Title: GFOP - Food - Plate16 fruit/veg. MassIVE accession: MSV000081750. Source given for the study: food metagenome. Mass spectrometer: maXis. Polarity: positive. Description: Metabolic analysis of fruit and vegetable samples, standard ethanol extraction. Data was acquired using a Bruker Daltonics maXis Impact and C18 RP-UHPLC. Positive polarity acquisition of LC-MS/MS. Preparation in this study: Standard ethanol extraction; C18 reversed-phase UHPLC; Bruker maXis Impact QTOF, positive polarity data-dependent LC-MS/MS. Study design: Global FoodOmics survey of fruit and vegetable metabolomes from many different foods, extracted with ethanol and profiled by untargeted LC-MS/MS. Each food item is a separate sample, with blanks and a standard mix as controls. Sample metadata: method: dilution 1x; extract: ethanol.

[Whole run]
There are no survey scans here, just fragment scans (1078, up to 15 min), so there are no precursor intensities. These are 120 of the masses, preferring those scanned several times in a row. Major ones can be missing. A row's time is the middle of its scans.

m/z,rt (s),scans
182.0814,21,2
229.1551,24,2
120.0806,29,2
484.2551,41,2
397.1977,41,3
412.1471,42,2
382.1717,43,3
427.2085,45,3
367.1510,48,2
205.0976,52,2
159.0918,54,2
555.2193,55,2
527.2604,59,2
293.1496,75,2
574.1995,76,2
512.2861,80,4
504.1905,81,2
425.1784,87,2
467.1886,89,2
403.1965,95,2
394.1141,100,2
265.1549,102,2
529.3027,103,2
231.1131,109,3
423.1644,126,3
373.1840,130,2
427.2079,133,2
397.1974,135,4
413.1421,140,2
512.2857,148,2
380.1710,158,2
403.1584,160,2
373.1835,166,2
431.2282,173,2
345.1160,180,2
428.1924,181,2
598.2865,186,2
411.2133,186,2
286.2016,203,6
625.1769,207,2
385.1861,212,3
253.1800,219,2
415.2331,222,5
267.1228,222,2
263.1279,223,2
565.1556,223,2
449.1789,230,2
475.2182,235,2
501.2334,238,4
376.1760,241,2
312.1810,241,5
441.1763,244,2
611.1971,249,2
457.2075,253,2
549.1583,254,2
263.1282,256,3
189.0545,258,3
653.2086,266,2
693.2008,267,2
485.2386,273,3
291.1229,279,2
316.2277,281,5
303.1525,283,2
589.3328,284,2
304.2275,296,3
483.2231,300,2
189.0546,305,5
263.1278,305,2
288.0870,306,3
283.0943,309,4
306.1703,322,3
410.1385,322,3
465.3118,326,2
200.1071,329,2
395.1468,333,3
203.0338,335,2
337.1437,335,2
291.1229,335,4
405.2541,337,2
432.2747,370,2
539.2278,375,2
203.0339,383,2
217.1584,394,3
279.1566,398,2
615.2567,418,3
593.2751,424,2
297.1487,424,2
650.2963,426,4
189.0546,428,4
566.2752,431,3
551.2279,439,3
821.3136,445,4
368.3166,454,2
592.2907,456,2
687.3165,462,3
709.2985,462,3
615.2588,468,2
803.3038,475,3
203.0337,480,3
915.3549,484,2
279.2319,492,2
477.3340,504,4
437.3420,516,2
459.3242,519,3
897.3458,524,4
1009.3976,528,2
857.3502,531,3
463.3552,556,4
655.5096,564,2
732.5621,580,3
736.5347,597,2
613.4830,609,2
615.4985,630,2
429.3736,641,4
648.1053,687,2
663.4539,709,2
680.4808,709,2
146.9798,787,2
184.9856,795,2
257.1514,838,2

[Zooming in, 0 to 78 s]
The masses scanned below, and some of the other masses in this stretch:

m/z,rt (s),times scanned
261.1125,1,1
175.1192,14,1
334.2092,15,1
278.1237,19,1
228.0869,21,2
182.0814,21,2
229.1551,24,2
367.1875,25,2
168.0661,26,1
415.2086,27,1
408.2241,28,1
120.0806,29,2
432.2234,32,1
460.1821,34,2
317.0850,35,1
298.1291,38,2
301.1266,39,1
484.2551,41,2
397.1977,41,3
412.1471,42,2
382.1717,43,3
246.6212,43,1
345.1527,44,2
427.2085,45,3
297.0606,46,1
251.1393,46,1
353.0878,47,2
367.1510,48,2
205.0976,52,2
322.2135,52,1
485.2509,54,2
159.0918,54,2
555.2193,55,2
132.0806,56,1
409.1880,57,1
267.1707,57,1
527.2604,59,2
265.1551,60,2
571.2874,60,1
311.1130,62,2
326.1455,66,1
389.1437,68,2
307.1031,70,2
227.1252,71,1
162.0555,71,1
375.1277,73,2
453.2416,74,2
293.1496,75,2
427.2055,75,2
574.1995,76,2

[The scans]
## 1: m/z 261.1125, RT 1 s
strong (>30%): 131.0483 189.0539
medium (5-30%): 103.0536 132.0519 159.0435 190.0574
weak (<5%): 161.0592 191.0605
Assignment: Ion C15H17O4+, likely [M+H]+ of C15H16O4; structure open. Class: Coumarins and derivatives.
Chance of each structure:
- Meranzin, COc1ccc2ccc(=O)oc2c1CC(O)C(C)(C)O as [M+H-H2O]+ 0.13
- Isomeranzin, COc1ccc2ccc(=O)oc2c1CC(=O)C(C)C as [M+H]+ 0.09
- Meranzin, COc1ccc2ccc(=O)oc2c1CC1OC1(C)C as [M+H]+ 0.08
- none of these 0.70
Peaks:
- 189.0539: C11H9O3+
- 161.0592: C10H9O2+
- 159.0435: C10H7O2+
- 131.0483: C9H7O+
- 103.0536: C8H7+

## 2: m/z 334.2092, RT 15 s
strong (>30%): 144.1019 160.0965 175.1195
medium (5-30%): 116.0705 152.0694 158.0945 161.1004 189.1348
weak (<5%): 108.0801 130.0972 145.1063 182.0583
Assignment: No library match. No confident formula. Low-mass fragments fit 160.0965 C7H14NO3+, 144.1019 C7H14NO2+, 116.0705 C5H10NO2+.

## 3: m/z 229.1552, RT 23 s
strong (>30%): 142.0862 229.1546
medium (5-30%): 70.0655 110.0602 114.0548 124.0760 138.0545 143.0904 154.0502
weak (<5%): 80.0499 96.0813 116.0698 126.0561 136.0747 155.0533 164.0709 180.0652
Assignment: Tentatively Tmap, CC(C(=O)N1CCCC1C(=O)[O-])[N+](C)(C)C (C11H21N2O3, [M]+). A better scan would help confirm this.
Chance of each structure for C11H20N2O3 [M]+:
- Tmap, CC(C(=O)N1CCCC1C(=O)[O-])[N+](C)(C)C 0.63
- none of these 0.37
Peaks:
- 229.1546: C11H21N2O3+ (precursor)
- 142.0862: C7H12NO2+
- 124.0760: C7H10NO+
- 114.0548: C5H8NO2+
- 110.0602: C6H8NO+
- 96.0813: C6H10N+
- 70.0655: C4H8N+

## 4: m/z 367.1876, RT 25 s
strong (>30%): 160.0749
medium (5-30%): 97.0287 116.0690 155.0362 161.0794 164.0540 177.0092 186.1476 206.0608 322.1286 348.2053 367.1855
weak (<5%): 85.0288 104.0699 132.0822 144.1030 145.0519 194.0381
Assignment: Ion C18H27N2O6+, likely [M+H]+ of C18H26N2O6; structure open. A better scan would help confirm this.
Chance of each structure for C18H26N2O6 [M+H]+:
- CN(C)CCc1c[nH]c2ccc(OC3OC(CO)C(O)C(O)C3O)cc12 0.48
- CN(C)CCc1c[nH]c2cc(OC3OC(CO)C(O)C(O)C3O)ccc12 0.17
- none of these 0.35
Peaks:
- 367.1855: C18H27N2O6+ (precursor)
- 322.1286: C16H20NO6+
- 186.1476: C10H20NO2+
- 160.0749: C10H10NO+
- 104.0699: C4H10NO2+
- 97.0287: C5H5O2+
- 85.0288: C4H5O2+

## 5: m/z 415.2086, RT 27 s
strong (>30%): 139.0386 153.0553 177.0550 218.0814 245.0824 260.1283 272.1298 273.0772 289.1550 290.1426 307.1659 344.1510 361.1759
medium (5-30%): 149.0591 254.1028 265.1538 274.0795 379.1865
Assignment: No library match. No confident formula. Precursor loses 2 H2O to 379.1865, 3 H2O to 361.1759. Low-mass fragments fit 139.0386 C7H7O3+.

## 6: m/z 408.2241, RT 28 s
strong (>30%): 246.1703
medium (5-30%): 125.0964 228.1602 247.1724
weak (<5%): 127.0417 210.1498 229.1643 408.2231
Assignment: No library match. No confident formula. Precursor loses C6H10O5 to 246.1703, C6H12O6 to 228.1602. Low-mass fragments fit 125.0964 C8H13O+.

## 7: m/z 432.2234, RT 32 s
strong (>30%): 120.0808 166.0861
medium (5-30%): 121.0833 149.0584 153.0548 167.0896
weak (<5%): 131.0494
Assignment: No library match. No confident formula. Low-mass fragments fit 153.0548 C8H9O3+, 120.0808 C8H10N+. Commonly read as 120.0808 (phenylalanine immonium), though other structures fit.

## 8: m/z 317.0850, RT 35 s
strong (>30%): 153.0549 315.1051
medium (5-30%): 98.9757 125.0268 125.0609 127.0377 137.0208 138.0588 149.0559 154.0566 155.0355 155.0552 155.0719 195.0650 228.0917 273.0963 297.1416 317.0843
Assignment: Ion formula probably C11H18NaO9+. Another ion of the same compound would help confirm this.

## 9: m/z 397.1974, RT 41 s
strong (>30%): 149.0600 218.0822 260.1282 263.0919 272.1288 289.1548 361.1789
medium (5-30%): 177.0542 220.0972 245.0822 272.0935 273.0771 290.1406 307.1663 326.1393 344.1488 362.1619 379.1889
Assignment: Ion formula probably C19H29N2O7+.
Peaks:
- 344.1488: C19H22NO5+
- 326.1393: C19H20NO4+
- 289.1548: C16H21N2O3+
- 272.1288: C16H18NO3+
- 263.0919: C14H15O5+
- 260.1282: C15H18NO3+
- 220.0972: C12H14NO3+
- 177.0542: C10H9O3+
- 149.0600: C9H9O2+

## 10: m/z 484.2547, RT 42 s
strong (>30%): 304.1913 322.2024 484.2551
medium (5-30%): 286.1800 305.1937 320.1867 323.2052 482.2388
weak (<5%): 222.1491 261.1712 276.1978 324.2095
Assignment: Ion C24H38NO9+, likely [M+H]+ of C24H37NO9; structure open.

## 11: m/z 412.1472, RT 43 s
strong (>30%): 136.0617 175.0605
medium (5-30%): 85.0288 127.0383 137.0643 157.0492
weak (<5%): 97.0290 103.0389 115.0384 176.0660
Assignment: Ion formula probably C16H22N5O8+.
Peaks:
- 157.0492: C7H9O4+
- 136.0617: C5H6N5+
- 127.0383: C6H7O3+
- 103.0389: C4H7O3+
- 85.0288: C4H5O2+

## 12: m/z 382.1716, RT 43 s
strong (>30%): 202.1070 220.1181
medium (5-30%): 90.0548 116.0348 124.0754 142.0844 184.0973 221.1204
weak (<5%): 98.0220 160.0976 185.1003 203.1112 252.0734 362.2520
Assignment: [M+H]+ of C15H27NO10; a weak lead is CC(C)(COC1OC(CO)C(O)C(O)C1O)C(O)C(=O)NCCC(=O)O or something close to it. Class: Fatty Acyls.
Chance of each structure for C15H27NO10 [M+H]+:
- CC(C)(COC1OC(CO)C(O)C(O)C1O)C(O)C(=O)NCCC(=O)O 0.24
- none of these 0.76
Peaks:
- 220.1181: C9H18NO5+
- 202.1070: C9H16NO4+
- 184.0973: C9H14NO3+
- 124.0754: C7H10NO+
- 116.0348: C4H6NO3+
- 90.0548: C3H8NO2+

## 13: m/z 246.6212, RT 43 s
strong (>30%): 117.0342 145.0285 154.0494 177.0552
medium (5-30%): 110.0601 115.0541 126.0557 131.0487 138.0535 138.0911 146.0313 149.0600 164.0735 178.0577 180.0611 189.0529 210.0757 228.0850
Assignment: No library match. No confident formula.

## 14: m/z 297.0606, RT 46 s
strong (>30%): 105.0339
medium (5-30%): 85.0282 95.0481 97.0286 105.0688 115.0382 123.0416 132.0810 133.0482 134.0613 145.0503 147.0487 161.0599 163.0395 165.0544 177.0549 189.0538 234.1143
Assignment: Ion C13H13O8+, likely [M+H]+ of C13H12O8; structure open.
Peaks:
- 189.0538: C11H9O3+
- 177.0549: C10H9O3+
- 165.0544: C9H9O3+
- 163.0395: C9H7O3+
- 161.0599: C10H9O2+
- 115.0382: C5H7O3+
- 105.0688: C8H9+
- 105.0339: C7H5O+
- 97.0286: C5H5O2+
- 95.0481: C6H7O+
- 85.0282: C4H5O2+

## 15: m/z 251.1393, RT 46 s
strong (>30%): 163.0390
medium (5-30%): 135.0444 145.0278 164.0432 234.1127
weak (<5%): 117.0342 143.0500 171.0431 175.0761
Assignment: Likely Caffeoyl putrescin, NCCCCNC(=O)C=Cc1ccc(O)c(O)c1 (C13H18N2O3, [M+H]+). Class: Cinnamic acids and derivatives.
Chance of each structure for C13H18N2O3 [M+H]+:
- Caffeoyl putrescin, NCCCCNC(=O)C=Cc1ccc(O)c(O)c1 0.87
- none of these 0.13
Peaks:
- 234.1127: C13H16NO3+
- 163.0390: C9H7O3+ caffeoyl acylium
- 135.0444: C8H7O2+ from *C=Cc1ccc(O)c(O)c1
- 117.0342: C8H5O+

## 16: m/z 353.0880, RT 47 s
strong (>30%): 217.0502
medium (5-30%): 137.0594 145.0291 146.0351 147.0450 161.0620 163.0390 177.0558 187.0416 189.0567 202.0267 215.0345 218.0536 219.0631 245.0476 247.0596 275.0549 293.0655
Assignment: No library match. No confident formula. Precursor loses C6H8O6 to 177.0558.

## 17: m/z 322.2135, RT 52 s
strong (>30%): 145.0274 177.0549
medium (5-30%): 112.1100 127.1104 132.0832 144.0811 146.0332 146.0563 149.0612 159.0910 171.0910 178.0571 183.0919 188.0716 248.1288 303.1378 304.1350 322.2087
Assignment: Tentatively COc1cc(C=CC(=O)NCCCCNCCCN)ccc1O (C17H27N3O3, [M+H]+).
Chance of each structure for C17H27N3O3 [M+H]+:
- COc1cc(C=CC(=O)NCCCCNCCCN)ccc1O 0.54
- COc1cc(C=CC(=O)NCCCNCCCCN)ccc1O (in silico) 0.05
- none of these 0.41
Peaks:
- 322.2087: C17H28N3O3+ (precursor)
- 248.1288: C14H18NO3+
- 177.0549: C10H9O3+
- 171.0910: C11H11N2+
- 159.0910: C10H11N2+
- 146.0563: C4H8N3O3+
- 145.0274: C9H5O2+
- 144.0811: C10H10N+

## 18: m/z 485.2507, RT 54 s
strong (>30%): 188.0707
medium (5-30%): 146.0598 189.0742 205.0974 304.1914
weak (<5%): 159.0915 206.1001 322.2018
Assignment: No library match. No confident formula.

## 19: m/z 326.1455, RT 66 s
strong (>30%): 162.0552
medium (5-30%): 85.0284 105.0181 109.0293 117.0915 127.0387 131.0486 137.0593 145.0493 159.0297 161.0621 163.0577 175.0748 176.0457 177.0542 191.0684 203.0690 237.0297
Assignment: Ion formula probably C12H24NO9+. The call may need more than this one scan.
Peaks:
- 177.0542: C10H9O3+
- 175.0748: C11H11O2+
- 162.0552: C9H8NO2+
- 145.0493: C6H9O4+
- 137.0593: C8H9O2+
- 131.0486: C9H7O+
- 127.0387: C6H7O3+
- 117.0915: C6H13O2+
- 105.0181: C3H5O4+
- 85.0284: C4H5O2+

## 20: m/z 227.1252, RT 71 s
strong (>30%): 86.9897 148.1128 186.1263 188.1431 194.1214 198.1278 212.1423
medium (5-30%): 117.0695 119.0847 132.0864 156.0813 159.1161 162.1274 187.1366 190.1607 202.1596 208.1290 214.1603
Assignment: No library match. No confident formula. Low-mass fragments fit 162.1274 C11H16N+, 119.0847 C9H11+.

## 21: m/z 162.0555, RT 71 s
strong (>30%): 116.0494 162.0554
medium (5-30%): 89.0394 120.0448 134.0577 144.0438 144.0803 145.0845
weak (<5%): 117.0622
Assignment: Ion C9H8NO2+, likely [M+H]+ of C9H7NO2; structure open. Class: Quinolines and derivatives. A better scan would help confirm this.
Chance of each structure for C9H7NO2 [M+H]+:
- 2,8-Quinolinediol, O=c1ccc2cccc(O)c2[nH]1 0.12
- quinoline-2,6-diol, Oc1ccc2nc(O)ccc2c1 0.04
- Quinoline-4,8-diol, Oc1ccnc2c(O)cccc12 0.04
- none of these 0.80
Peaks:
- 162.0554: C9H8NO2+ (precursor)
- 144.0438: C9H6NO+
- 120.0448: C7H6NO+
- 116.0494: C8H6N+
- 89.0394: C7H5+

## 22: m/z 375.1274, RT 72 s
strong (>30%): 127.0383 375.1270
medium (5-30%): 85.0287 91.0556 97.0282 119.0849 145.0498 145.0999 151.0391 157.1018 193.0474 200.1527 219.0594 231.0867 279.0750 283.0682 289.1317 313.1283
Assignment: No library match. No confident formula. Low-mass fragments fit 119.0849 C9H11+, 97.0282 C5H5O2+, 85.0287 C4H5O2+.

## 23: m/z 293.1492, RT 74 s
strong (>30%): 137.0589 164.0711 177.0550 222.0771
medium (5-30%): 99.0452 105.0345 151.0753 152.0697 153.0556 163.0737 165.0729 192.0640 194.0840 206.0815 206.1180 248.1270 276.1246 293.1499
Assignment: Ion formula probably C15H21N2O4+.
Peaks:
- 293.1499: C15H21N2O4+ (precursor)
- 248.1270: C14H18NO3+
- 206.1180: C12H16NO2+
- 206.0815: C11H12NO3+
- 177.0550: C10H9O3+
- 164.0711: C9H10NO2+
- 152.0697: C8H10NO2+
- 151.0753: C9H11O2+
- 137.0589: C8H9O2+

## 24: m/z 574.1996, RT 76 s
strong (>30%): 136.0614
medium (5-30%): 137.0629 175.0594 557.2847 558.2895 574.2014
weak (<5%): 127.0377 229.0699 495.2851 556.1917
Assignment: The ion is best explained as C29H26F2N7O4+.
Peaks:
- 574.2014: C29H26F2N7O4+ (precursor)
- 136.0614: C5H6N5+

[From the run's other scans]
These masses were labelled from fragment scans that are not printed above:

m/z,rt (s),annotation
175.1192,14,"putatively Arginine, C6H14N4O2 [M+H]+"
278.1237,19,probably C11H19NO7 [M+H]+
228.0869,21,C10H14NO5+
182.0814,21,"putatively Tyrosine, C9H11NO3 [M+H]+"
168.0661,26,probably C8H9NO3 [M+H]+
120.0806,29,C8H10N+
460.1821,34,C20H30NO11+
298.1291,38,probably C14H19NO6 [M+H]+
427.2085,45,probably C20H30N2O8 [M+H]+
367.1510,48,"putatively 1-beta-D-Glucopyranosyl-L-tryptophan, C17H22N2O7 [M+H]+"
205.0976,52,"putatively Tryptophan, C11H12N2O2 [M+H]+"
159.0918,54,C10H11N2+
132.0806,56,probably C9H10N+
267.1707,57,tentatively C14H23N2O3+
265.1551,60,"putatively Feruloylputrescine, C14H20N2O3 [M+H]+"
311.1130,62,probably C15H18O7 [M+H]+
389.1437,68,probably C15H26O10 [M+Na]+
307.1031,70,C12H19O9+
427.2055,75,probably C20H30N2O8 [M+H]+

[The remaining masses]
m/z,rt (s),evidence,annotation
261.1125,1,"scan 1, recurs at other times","probably C15H16O4 [M+H]+ (perhaps background, or a peak's tail)"
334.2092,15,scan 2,no label
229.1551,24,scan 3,"tentatively Tmap, C11H21N2O3 [M]+"
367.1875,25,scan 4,probably C18H26N2O6 [M+H]+
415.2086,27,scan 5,no label
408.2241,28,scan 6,no label
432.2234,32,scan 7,no label
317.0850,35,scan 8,tentatively C11H18NaO9+
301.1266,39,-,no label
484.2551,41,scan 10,probably C24H37NO9 [M+H]+
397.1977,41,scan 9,tentatively C19H29N2O7+
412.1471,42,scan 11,tentatively C16H22N5O8+
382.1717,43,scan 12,"tentatively CC(C)(COC1OC(CO)C(O)C(O)C1O)C(O)C(=O)NCCC(=O)O or an isomer, C15H27NO10 [M+H]+"
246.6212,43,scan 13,no label
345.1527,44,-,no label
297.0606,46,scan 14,probably C13H12O8 [M+H]+
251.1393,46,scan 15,"likely Caffeoyl putrescin, C13H18N2O3 [M+H]+"
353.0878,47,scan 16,no label
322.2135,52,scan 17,"tentatively COc1cc(C=CC(=O)NCCCCNCCCN)ccc1O, C17H27N3O3 [M+H]+"
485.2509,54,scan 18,no label
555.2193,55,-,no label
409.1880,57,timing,probably [2M+H]+ of the molecule that gives 205.0976 (putatively Tryptophan)
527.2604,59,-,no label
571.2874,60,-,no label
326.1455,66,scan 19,tentatively C12H24NO9+
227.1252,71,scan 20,no label
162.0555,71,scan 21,probably C9H7NO2 [M+H]+
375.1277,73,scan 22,no label
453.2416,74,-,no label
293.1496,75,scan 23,tentatively C15H21N2O4+
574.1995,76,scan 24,C29H26F2N7O4+

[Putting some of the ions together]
- At 52 s, 2 masses probably come from one molecule, putatively Tryptophan (C11H12N2O2): 205.0976 [M+H]+ and 409.1880 [2M+H]+.